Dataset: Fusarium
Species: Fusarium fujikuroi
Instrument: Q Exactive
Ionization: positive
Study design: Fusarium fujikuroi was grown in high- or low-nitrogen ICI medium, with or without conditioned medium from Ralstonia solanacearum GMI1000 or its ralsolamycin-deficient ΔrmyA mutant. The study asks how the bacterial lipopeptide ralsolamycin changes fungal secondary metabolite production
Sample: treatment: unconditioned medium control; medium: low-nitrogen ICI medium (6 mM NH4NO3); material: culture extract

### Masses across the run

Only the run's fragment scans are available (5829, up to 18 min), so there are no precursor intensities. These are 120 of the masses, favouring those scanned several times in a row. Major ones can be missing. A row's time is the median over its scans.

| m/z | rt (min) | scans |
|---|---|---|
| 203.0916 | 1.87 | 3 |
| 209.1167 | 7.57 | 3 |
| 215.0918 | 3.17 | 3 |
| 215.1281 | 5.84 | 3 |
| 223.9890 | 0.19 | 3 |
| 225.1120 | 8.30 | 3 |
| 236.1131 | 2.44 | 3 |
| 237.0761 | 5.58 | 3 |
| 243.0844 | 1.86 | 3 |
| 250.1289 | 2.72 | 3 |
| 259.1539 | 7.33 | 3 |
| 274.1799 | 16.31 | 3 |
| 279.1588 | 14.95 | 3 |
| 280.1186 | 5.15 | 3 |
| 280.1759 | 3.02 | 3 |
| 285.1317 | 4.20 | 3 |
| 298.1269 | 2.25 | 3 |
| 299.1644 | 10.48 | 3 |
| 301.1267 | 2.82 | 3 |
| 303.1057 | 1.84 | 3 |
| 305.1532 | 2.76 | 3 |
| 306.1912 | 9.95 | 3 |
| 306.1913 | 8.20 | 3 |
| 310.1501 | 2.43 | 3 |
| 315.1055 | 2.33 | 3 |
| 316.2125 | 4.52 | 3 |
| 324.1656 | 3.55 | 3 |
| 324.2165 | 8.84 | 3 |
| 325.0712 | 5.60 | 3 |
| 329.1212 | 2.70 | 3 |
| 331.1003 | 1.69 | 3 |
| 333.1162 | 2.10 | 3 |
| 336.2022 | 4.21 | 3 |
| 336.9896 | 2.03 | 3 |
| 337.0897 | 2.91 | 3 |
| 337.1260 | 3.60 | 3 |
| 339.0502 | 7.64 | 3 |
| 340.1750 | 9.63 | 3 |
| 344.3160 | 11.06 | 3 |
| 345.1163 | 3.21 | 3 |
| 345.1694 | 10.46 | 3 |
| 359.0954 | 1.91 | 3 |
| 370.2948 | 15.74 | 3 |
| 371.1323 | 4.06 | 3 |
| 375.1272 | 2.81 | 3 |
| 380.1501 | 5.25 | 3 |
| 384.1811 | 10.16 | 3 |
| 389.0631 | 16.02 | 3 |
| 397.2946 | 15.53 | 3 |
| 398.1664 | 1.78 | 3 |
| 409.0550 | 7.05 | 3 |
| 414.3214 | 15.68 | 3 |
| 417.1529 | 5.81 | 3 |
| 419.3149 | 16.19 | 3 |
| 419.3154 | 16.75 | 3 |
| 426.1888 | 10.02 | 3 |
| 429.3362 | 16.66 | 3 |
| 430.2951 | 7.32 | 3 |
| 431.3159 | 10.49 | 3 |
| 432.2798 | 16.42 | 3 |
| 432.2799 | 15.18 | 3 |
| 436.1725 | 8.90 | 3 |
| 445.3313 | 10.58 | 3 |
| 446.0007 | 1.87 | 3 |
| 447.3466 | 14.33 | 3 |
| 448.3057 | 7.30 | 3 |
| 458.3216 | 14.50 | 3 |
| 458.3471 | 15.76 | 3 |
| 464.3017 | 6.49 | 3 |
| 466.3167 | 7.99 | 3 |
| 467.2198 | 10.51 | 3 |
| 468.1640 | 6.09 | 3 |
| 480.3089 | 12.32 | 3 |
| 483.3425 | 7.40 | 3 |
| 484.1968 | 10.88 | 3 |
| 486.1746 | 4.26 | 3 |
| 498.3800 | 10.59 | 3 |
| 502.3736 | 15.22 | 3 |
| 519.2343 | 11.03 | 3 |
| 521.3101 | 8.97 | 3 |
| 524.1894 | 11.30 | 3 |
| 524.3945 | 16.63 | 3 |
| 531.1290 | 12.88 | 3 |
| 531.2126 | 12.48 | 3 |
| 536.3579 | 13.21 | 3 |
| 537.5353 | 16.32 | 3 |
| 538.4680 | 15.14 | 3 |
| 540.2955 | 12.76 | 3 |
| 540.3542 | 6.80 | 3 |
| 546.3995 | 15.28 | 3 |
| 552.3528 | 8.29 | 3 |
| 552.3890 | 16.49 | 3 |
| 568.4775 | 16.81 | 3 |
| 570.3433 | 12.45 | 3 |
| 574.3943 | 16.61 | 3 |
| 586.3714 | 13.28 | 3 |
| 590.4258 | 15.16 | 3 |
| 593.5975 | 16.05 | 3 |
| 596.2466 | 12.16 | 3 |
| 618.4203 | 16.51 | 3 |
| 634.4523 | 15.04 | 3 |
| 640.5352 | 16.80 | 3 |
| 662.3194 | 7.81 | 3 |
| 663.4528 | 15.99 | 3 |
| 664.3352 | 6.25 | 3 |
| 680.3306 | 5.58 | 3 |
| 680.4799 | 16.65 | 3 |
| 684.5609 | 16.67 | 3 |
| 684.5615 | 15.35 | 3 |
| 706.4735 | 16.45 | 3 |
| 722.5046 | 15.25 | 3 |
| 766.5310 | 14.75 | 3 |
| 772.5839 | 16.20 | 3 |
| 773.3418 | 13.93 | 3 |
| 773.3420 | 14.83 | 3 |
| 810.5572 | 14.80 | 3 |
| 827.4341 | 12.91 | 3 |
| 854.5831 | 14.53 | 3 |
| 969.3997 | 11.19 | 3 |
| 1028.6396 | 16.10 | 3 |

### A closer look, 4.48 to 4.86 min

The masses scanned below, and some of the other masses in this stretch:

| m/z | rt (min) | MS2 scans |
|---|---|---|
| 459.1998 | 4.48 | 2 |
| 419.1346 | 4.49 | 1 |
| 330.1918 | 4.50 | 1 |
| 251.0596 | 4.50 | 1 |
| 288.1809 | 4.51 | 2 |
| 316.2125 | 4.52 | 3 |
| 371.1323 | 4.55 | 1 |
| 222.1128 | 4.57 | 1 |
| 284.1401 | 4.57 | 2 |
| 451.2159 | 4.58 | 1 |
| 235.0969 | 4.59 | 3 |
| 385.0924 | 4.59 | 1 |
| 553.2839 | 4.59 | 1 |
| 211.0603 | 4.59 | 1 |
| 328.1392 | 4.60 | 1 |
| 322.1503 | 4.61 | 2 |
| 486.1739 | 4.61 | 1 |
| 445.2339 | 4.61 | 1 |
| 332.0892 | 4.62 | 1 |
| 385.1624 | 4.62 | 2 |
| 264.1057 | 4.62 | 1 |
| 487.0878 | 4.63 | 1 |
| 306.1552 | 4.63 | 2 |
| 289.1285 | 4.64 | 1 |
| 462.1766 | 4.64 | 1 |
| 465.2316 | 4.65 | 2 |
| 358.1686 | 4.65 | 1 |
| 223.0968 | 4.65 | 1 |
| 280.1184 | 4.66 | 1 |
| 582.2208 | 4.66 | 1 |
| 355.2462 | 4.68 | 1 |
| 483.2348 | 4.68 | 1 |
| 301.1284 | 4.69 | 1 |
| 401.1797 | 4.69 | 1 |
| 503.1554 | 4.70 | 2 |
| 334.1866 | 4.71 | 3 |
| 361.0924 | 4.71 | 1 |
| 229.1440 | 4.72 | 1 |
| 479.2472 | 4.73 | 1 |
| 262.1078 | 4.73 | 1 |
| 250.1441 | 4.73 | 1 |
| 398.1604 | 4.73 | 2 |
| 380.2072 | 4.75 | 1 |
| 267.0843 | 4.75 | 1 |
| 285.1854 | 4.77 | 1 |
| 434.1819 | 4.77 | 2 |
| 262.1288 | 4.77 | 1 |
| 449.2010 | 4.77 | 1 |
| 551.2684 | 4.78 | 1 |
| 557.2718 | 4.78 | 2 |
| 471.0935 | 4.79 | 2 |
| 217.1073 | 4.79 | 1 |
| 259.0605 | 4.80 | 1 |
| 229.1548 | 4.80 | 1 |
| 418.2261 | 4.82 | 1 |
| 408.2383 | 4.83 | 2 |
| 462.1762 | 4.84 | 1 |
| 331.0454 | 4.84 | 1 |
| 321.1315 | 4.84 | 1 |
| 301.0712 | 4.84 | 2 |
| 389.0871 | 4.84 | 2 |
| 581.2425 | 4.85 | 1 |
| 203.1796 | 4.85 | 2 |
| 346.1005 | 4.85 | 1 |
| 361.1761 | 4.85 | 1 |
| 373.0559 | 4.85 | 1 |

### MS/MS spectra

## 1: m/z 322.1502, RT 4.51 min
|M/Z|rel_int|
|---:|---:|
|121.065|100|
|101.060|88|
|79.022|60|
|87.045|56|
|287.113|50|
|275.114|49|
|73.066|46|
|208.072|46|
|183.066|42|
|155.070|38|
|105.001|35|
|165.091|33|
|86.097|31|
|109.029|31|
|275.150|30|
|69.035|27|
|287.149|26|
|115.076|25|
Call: By mass alone: 121.065 C8H9O+, 115.076 C6H11O2+, 109.029 C6H5O2+, 101.060 C5H9O2+, 87.045 C4H7O2+, 86.097 C5H12N+, 73.066 C4H9O+, 69.035 C4H5O+. Often a marker: 86.097 (leucine or isoleucine immonium); isomers are possible.

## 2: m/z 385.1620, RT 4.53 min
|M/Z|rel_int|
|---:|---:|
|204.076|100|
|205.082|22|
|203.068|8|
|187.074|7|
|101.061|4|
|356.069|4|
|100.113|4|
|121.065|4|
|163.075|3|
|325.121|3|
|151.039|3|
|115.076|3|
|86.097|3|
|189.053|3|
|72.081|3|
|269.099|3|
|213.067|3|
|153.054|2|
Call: Tentative composition C20H26NaO6+. Confidence 0.81.
Annotated peaks:
m/z 101.061 C5H9O2+
m/z 187.074 C10H12NaO2+
m/z 203.068 C10H12NaO3+
m/z 204.076 C10H13NaO3+•

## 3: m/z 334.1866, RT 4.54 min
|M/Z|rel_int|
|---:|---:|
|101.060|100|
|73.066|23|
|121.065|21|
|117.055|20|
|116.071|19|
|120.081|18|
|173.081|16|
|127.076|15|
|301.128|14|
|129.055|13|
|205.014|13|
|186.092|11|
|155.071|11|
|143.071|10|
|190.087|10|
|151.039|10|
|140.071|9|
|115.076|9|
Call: Tentative composition C15H28NO7+. This spectrum alone may not be enough to confirm it. Confidence 0.58.
Annotated peaks:
m/z 73.066 C4H9O+
m/z 101.060 C5H9O2+
m/z 115.076 C6H11O2+
m/z 117.055 C5H9O3+
m/z 121.065 C8H9O+
m/z 127.076 C7H11O2+
m/z 129.055 C6H9O3+
m/z 143.071 C7H11O3+
m/z 151.039 C8H7O3+
m/z 155.071 C8H11O3+
m/z 173.081 C8H13O4+
m/z 186.092 C12H12NO+

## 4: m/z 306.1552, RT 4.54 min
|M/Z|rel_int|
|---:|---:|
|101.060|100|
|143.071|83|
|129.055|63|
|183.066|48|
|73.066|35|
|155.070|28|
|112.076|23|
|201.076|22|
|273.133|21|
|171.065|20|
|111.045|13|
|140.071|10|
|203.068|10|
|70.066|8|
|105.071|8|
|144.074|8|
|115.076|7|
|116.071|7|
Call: Tentative composition C13H24NO7+. Confidence 0.59.
Annotated peaks:
m/z 73.066 C4H9O+
m/z 101.060 C5H9O2+
m/z 105.071 C8H9+
m/z 111.045 C6H7O2+
m/z 115.076 C6H11O2+
m/z 129.055 C6H9O3+
m/z 143.071 C7H11O3+
m/z 155.070 C8H11O3+
m/z 171.065 C8H11O4+
m/z 201.076 C9H13O5+

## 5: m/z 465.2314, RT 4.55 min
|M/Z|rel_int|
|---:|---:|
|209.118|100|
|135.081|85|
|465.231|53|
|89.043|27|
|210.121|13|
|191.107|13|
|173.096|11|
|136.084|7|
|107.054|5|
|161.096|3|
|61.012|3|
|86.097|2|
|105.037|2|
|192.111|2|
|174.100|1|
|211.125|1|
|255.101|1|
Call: Tentative composition C25H37O6S+. Confidence 0.72.
Annotated peaks:
m/z 89.043 C4H9S+
m/z 107.054 C4H11OS+
m/z 135.081 C9H11O+
m/z 173.096 C12H13O+
m/z 191.107 C12H15O2+
m/z 209.118 C12H17O3+
m/z 465.231 C25H37O6S+ precursor

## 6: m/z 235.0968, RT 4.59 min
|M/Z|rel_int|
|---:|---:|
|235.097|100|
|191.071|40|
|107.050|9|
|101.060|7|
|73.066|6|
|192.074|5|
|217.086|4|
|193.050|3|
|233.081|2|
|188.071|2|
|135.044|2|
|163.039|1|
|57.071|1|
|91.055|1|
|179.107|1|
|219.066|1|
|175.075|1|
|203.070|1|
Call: Composition C13H15O4+; not identified further. Confidence 0.99.
Annotated peaks:
m/z 73.066 C4H9O+
m/z 101.060 C5H9O2+
m/z 107.050 C7H7O+
m/z 191.071 C11H11O3+ loss of C2H4O
m/z 193.050 C10H9O4+ loss of C3H6
m/z 217.086 C13H13O3+ loss of H2O
m/z 235.097 C13H15O4+ precursor

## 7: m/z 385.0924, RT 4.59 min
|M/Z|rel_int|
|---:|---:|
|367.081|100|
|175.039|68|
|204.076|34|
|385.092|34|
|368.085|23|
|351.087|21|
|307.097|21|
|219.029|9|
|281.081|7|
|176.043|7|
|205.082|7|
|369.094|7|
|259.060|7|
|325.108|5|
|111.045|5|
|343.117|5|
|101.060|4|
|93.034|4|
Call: Unassigned.

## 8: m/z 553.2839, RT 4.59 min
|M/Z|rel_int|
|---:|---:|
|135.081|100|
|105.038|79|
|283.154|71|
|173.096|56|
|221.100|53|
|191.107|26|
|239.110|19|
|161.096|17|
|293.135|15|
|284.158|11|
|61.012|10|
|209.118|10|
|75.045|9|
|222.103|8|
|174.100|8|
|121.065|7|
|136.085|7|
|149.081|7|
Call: By mass alone: 135.081 C9H11O+, 121.065 C8H9O+.

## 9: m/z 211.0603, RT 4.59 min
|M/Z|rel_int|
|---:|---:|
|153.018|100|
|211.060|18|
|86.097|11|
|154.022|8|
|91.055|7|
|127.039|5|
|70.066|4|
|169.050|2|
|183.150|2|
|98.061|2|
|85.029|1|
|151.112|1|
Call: By mass alone: 127.039 C6H7O3+, 91.055 C7H7+.

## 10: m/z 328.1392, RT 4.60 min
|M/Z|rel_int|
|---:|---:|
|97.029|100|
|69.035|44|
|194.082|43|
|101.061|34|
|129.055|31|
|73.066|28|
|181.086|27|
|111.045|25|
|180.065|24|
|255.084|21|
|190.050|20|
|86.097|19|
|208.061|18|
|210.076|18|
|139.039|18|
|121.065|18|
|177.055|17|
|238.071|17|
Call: Tentative composition C15H22NO7+. Confidence 0.79.
Annotated peaks:
m/z 69.035 C4H5O+
m/z 73.066 C4H9O+
m/z 86.097 C5H12N+
m/z 97.029 C5H5O2+
m/z 101.061 C5H9O2+
m/z 111.045 C6H7O2+
m/z 121.065 C8H9O+
m/z 129.055 C6H9O3+
m/z 139.039 C7H7O3+
m/z 177.055 C10H9O3+
m/z 181.086 C10H13O3+
m/z 194.082 C10H12NO3+
m/z 208.061 C10H10NO4+
m/z 210.076 C10H12NO4+
m/z 238.071 C11H12NO5+ loss of C4H10O2

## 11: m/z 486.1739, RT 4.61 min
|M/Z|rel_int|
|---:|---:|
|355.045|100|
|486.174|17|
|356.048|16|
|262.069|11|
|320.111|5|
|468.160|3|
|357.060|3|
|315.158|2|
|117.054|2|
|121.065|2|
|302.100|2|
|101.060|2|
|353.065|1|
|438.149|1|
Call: Precursor ion composition C22H25FN7O3S+; no structure assigned.
Annotated peaks:
m/z 355.045 C17H10FN3O3S+•
m/z 486.174 C22H25FN7O3S+ precursor

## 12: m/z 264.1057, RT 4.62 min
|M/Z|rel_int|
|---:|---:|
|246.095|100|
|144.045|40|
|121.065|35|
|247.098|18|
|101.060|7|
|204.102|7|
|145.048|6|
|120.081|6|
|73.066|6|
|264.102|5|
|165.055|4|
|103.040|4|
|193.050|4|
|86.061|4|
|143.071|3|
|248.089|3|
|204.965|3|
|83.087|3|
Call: Candidate ion formulas, none certain: C14H18NO2S+ 0.79. Top candidate: [M+H]+ of C14H17NO2S. Under C14H18NO2S+: assigned product ions: 246.095 C14H16NOS+, 204.102 C12H14NO2+, 144.045 C9H6NO+, 121.065 C8H9O+, 120.081 C8H10N+, 101.060 C5H9O2+, 73.066 C4H9O+.

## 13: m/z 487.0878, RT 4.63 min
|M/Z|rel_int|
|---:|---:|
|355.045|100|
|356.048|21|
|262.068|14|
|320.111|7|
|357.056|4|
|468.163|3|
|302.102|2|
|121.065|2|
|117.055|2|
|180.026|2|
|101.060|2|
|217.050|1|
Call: Tentative composition C23H19O12+. Confidence 0.51.
Annotated peaks:
m/z 355.045 C18H11O8+

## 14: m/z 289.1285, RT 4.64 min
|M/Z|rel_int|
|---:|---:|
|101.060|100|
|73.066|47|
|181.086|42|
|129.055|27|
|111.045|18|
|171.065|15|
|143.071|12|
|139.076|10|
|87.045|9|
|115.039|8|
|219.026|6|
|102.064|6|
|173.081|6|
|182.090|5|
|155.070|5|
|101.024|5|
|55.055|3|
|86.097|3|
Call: C13H21O7+ fits the precursor's mass; [M+H]+ of C13H20O7. Structure not assigned.
Annotated peaks:
m/z 73.066 C4H9O+
m/z 87.045 C4H7O2+
m/z 101.024 C4H5O3+
m/z 101.060 C5H9O2+
m/z 111.045 C6H7O2+
m/z 115.039 C5H7O3+
m/z 129.055 C6H9O3+
m/z 139.076 C8H11O2+
m/z 143.071 C7H11O3+
m/z 155.070 C8H11O3+
m/z 171.065 C8H11O4+
m/z 173.081 C8H13O4+
m/z 181.086 C10H13O3+

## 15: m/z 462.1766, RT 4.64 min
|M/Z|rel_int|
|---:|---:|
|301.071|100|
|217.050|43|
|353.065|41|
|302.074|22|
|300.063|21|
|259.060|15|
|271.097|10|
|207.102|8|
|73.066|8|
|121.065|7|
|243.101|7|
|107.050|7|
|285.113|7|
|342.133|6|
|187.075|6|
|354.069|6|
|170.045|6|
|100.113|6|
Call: Candidate ion formulas, none certain: C23H28NO9+ 0.54. Under C23H28NO9+: assigned ions: 301.071 C16H13O6+, 285.113 C17H17O4+, 271.097 C16H15O4+, 259.060 C14H11O5+, 243.101 C15H15O3+, 217.050 C12H9O4+, 207.102 C12H15O3+, 187.075 C12H11O2+, 170.045 C7H8NO4+, 121.065 C8H9O+, 107.050 C7H7O+, 100.113 C6H14N+, 73.066 C4H9O+.

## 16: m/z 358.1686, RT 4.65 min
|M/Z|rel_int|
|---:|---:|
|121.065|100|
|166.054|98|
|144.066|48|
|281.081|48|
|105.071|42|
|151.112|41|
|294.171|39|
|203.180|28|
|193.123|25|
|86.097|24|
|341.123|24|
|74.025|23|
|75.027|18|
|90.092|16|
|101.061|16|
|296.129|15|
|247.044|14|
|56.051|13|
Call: By mass alone: 144.066 C6H10NO3+, 121.065 C8H9O+, 105.071 C8H9+, 101.061 C5H9O2+, 90.092 C4H12NO+, 86.097 C5H12N+. Often a marker: 86.097 (leucine or isoleucine immonium); isomers are possible.

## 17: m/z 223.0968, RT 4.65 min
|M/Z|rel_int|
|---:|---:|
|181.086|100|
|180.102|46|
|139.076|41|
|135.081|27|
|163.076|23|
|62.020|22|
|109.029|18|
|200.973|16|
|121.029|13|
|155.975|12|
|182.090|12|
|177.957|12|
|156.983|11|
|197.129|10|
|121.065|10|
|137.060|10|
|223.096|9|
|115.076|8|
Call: C12H15O4+; most likely C12H14O4 as [M+H]+. No structure assigned. Confidence 0.75.
Annotated peaks:
m/z 109.029 C6H5O2+
m/z 115.076 C6H11O2+
m/z 121.029 C7H5O2+
m/z 121.065 C8H9O+
m/z 135.081 C9H11O+ loss of C3H4O3
m/z 137.060 C8H9O2+ loss of C4H6O2
m/z 139.076 C8H11O2+ loss of C4H4O2
m/z 163.076 C10H11O2+ loss of C2H4O2
m/z 181.086 C10H13O3+ loss of C2H2O
m/z 223.096 C12H15O4+ precursor

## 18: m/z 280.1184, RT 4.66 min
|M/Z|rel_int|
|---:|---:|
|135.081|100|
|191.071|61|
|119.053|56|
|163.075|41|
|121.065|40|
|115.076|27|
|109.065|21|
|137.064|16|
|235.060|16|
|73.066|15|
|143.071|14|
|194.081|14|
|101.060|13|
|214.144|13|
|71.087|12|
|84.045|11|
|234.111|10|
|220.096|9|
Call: C14H18NO5+; most likely C14H17NO5 as [M+H]+. No structure assigned. Confidence 0.82.
Annotated peaks:
m/z 71.087 C5H11+
m/z 73.066 C4H9O+
m/z 84.045 C4H6NO+
m/z 101.060 C5H9O2+
m/z 109.065 C7H9O+
m/z 115.076 C6H11O2+
m/z 121.065 C8H9O+
m/z 135.081 C9H11O+
m/z 143.071 C7H11O3+
m/z 163.075 C10H11O2+
m/z 191.071 C11H11O3+ loss of C3H7NO2
m/z 194.081 C10H12NO3+ loss of C4H6O2
m/z 235.060 C12H11O5+ loss of C2H7N

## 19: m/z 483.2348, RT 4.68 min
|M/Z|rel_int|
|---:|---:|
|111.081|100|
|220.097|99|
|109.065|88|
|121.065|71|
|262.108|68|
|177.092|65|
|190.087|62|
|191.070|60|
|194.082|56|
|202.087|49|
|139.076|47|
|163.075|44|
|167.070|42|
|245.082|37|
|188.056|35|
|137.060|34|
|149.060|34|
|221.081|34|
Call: By mass alone: 121.065 C8H9O+, 111.081 C7H11O+, 109.065 C7H9O+. Candidate ion formulas, none certain: C23H35N2O9+ 0.10.

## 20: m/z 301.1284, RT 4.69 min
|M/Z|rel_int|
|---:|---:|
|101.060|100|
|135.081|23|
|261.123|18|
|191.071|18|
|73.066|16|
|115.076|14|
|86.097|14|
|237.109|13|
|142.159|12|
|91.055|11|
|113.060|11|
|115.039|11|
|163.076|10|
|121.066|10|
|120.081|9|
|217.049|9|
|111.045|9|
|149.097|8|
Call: By mass alone: 149.097 C10H13O+, 135.081 C9H11O+, 121.066 C8H9O+, 120.081 C8H10N+, 115.076 C6H11O2+, 115.039 C5H7O3+, 113.060 C6H9O2+, 111.045 C6H7O2+, 101.060 C5H9O2+, 91.055 C7H7+, 86.097 C5H12N+, 73.066 C4H9O+.

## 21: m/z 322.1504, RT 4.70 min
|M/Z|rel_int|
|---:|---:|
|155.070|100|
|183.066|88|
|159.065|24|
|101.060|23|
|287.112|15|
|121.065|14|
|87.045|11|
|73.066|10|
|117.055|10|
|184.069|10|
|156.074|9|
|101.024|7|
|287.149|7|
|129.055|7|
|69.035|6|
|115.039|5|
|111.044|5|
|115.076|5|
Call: By mass alone: 129.055 C6H9O3+, 121.065 C8H9O+, 117.055 C5H9O3+, 115.039 C5H7O3+, 101.060 C5H9O2+, 101.024 C4H5O3+, 87.045 C4H7O2+, 73.066 C4H9O+.

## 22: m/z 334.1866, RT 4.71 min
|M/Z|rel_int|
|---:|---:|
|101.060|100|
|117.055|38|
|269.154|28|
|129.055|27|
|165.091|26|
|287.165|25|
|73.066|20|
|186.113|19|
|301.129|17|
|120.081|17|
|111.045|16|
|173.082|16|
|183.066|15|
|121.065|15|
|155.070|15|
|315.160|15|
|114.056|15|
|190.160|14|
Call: C15H28NO7+; most likely C15H24O7 as [M+NH4]+. No structure assigned. This scan alone may not settle the call. Confidence 0.72.
Annotated peaks:
m/z 73.066 C4H9O+
m/z 101.060 C5H9O2+
m/z 111.045 C6H7O2+
m/z 117.055 C5H9O3+
m/z 121.065 C8H9O+
m/z 129.055 C6H9O3+
m/z 155.070 C8H11O3+
m/z 165.091 C10H13O2+
m/z 173.082 C8H13O4+
m/z 183.066 C9H11O4+
m/z 186.113 C9H16NO3+
m/z 190.160 C13H20N+

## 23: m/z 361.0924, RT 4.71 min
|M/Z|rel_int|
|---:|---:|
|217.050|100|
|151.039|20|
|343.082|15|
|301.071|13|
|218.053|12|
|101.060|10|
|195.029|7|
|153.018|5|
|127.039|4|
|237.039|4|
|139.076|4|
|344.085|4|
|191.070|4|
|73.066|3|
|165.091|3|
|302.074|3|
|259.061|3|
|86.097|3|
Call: Tentative composition C18H17O8+. Confidence 0.65.
Annotated peaks:
m/z 101.060 C5H9O2+
m/z 127.039 C6H7O3+
m/z 139.076 C8H11O2+
m/z 151.039 C8H7O3+
m/z 153.018 C7H5O4+
m/z 195.029 C9H7O5+
m/z 217.050 C12H9O4+
m/z 237.039 C11H9O6+
m/z 301.071 C16H13O6+ loss of C2H4O2
m/z 343.082 C18H15O7+ loss of H2O

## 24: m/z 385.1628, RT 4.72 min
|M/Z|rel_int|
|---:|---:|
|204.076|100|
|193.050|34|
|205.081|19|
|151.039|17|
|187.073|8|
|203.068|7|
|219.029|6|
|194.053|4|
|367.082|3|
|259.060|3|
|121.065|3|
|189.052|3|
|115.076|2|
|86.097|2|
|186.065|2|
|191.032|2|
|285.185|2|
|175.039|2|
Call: Tentative composition C20H26NaO6+. This scan alone may not settle the call. Confidence 0.74.
Annotated peaks:
m/z 151.039 C8H7O3+
m/z 187.073 C10H12NaO2+
m/z 193.050 C10H9O4+
m/z 203.068 C10H12NaO3+
m/z 204.076 C10H13NaO3+•
m/z 219.029 C11H7O5+

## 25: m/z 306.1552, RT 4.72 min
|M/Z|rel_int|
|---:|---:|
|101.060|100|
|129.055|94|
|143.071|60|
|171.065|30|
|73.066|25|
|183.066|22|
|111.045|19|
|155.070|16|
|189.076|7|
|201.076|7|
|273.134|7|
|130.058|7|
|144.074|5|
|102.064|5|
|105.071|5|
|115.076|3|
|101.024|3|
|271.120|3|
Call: Tentative composition C13H24NO7+. Confidence 0.59.
Annotated peaks:
m/z 73.066 C4H9O+
m/z 101.060 C5H9O2+
m/z 105.071 C8H9+
m/z 111.045 C6H7O2+
m/z 129.055 C6H9O3+
m/z 143.071 C7H11O3+
m/z 155.070 C8H11O3+
m/z 171.065 C8H11O4+
m/z 189.076 C8H13O5+
m/z 201.076 C9H13O5+

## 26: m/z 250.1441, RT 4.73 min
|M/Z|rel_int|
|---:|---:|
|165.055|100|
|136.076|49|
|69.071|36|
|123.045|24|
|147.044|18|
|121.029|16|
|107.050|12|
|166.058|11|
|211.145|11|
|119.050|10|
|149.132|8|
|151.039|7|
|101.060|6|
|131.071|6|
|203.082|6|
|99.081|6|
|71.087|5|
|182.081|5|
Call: Composition C14H20NO3+; not identified further. Confidence 1.00.
Annotated peaks:
m/z 69.071 C5H9+
m/z 71.087 C5H11+
m/z 99.081 C6H11O+
m/z 101.060 C5H9O2+
m/z 107.050 C7H7O+
m/z 119.050 C8H7O+
m/z 121.029 C7H5O2+
m/z 123.045 C7H7O2+
m/z 131.071 C6H11O3+
m/z 136.076 C8H10NO+
m/z 147.044 C9H7O2+
m/z 149.132 C11H17+
m/z 151.039 C8H7O3+ loss of C6H13N
m/z 165.055 C9H9O3+ loss of C5H11N
m/z 182.081 C9H12NO3+ loss of C5H8

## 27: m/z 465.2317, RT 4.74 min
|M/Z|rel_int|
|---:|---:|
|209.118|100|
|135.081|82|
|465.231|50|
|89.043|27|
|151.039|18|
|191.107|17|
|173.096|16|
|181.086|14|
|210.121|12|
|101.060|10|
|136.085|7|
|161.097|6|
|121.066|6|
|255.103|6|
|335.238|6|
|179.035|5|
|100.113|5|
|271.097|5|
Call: Tentative composition C25H37O6S+. Confidence 0.72.
Chance of each structure for C25H36O6S [M+H]+:
CSCCCOCC(O)COc1ccc(C(C)(C)c2ccc(OCC(O)CO)cc2)cc1 (in silico), p=0.14
other, p=0.86
Annotated peaks:
m/z 89.043 C4H9S+
m/z 101.060 C5H9O2+
m/z 121.066 C8H9O+
m/z 135.081 C9H11O+
m/z 151.039 C8H7O3+
m/z 161.097 C11H13O+
m/z 173.096 C12H13O+
m/z 179.035 C9H7O4+
m/z 181.086 C10H13O3+
m/z 191.107 C12H15O2+
m/z 209.118 C12H17O3+
m/z 255.103 C16H15O3+
m/z 271.097 C16H15O4+
m/z 335.238 C24H31O+
m/z 465.231 C25H37O6S+ precursor

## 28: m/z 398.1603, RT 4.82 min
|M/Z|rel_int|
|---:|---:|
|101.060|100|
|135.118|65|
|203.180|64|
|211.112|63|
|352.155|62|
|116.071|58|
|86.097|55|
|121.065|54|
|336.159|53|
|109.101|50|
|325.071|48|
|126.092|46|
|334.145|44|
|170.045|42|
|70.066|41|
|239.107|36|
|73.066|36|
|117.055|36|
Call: Tentative composition C22H24NO6+. Confidence 0.81.
Annotated peaks:
m/z 70.066 C4H8N+
m/z 73.066 C4H9O+
m/z 86.097 C5H12N+
m/z 101.060 C5H9O2+
m/z 109.101 C8H13+
m/z 116.071 C5H10NO2+
m/z 117.055 C5H9O3+
m/z 121.065 C8H9O+
m/z 126.092 C7H12NO+
m/z 135.118 C10H15+
m/z 170.045 C7H8NO4+
m/z 211.112 C15H15O+
m/z 239.107 C16H15O2+
m/z 325.071 C18H13O6+ loss of C4H11N
m/z 334.145 C21H20NO3+ loss of CH2O2 + H2O
m/z 336.159 C21H22NO3+ loss of CH2O3
m/z 352.155 C21H22NO4+ loss of CH2O2

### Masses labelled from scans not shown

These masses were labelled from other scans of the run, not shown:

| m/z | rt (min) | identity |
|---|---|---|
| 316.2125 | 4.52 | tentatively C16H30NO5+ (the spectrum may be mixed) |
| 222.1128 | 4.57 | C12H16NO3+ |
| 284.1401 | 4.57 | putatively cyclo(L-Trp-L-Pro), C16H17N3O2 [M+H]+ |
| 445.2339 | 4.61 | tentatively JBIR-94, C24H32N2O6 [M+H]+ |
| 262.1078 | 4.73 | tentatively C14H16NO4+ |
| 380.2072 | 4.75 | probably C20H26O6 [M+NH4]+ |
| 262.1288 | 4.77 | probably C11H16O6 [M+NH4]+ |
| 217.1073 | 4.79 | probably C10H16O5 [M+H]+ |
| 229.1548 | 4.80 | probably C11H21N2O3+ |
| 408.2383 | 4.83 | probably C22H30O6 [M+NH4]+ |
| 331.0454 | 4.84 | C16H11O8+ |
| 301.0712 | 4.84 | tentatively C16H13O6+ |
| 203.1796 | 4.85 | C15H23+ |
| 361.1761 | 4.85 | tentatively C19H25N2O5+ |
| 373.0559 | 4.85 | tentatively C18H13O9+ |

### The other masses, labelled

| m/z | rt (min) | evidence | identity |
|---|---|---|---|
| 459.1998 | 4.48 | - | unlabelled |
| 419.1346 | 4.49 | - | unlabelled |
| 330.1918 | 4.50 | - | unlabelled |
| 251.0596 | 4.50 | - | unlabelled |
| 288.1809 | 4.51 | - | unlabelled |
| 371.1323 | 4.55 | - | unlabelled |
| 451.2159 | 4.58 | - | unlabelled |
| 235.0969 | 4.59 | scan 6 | C13H15O4+ |
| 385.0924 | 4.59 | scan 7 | unlabelled |
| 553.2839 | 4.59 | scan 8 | unlabelled |
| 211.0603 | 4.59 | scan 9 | unlabelled |
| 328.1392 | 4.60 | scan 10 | tentatively C15H22NO7+ |
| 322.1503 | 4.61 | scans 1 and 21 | unlabelled |
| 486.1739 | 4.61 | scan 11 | C22H25FN7O3S+ |
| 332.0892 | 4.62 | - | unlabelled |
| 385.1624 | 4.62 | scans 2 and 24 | tentatively C20H26NaO6+ |
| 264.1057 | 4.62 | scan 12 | unlabelled |
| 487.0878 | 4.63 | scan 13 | tentatively C23H19O12+ |
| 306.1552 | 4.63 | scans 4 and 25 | tentatively C13H24NO7+ |
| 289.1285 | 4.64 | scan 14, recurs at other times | probably C13H20O7 [M+H]+ (perhaps background, or a peak's tail) |
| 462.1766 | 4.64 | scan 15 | unlabelled |
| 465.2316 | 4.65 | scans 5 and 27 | tentatively C25H37O6S+ |
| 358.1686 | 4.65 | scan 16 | unlabelled |
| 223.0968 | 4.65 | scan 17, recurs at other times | probably C12H14O4 [M+H]+ (perhaps background, or a peak's tail) |
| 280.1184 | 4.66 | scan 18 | probably C14H17NO5 [M+H]+ |
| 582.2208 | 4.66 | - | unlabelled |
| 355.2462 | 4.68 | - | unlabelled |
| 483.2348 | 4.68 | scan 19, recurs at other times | unlabelled (perhaps background, or a peak's tail) |
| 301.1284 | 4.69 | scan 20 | unlabelled |
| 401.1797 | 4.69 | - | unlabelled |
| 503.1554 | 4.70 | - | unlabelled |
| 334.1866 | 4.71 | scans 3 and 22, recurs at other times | probably C15H24O7 [M+NH4]+ (perhaps background, or a peak's tail) |
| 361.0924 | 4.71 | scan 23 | tentatively C18H17O8+ |
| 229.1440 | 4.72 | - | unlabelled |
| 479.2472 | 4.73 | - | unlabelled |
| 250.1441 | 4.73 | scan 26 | C14H20NO3+ |
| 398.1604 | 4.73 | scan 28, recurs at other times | tentatively C22H24NO6+ (perhaps background, or a peak's tail) |
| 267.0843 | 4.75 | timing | probably [M+Na]+ of the molecule that gives 262.1288 (C11H16O6) |
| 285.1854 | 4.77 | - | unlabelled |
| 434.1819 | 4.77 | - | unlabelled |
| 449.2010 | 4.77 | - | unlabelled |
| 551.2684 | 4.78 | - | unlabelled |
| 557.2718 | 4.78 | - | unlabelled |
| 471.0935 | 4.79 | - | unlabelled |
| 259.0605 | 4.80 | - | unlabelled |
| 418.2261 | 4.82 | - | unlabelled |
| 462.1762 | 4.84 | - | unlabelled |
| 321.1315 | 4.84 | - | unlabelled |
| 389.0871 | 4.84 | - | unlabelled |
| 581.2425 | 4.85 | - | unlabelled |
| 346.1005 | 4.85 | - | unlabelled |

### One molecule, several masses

- At 4.77 min, 2 masses probably come from one molecule, C11H16O6: 262.1288 [M+NH4]+ and 267.0843 [M+Na]+.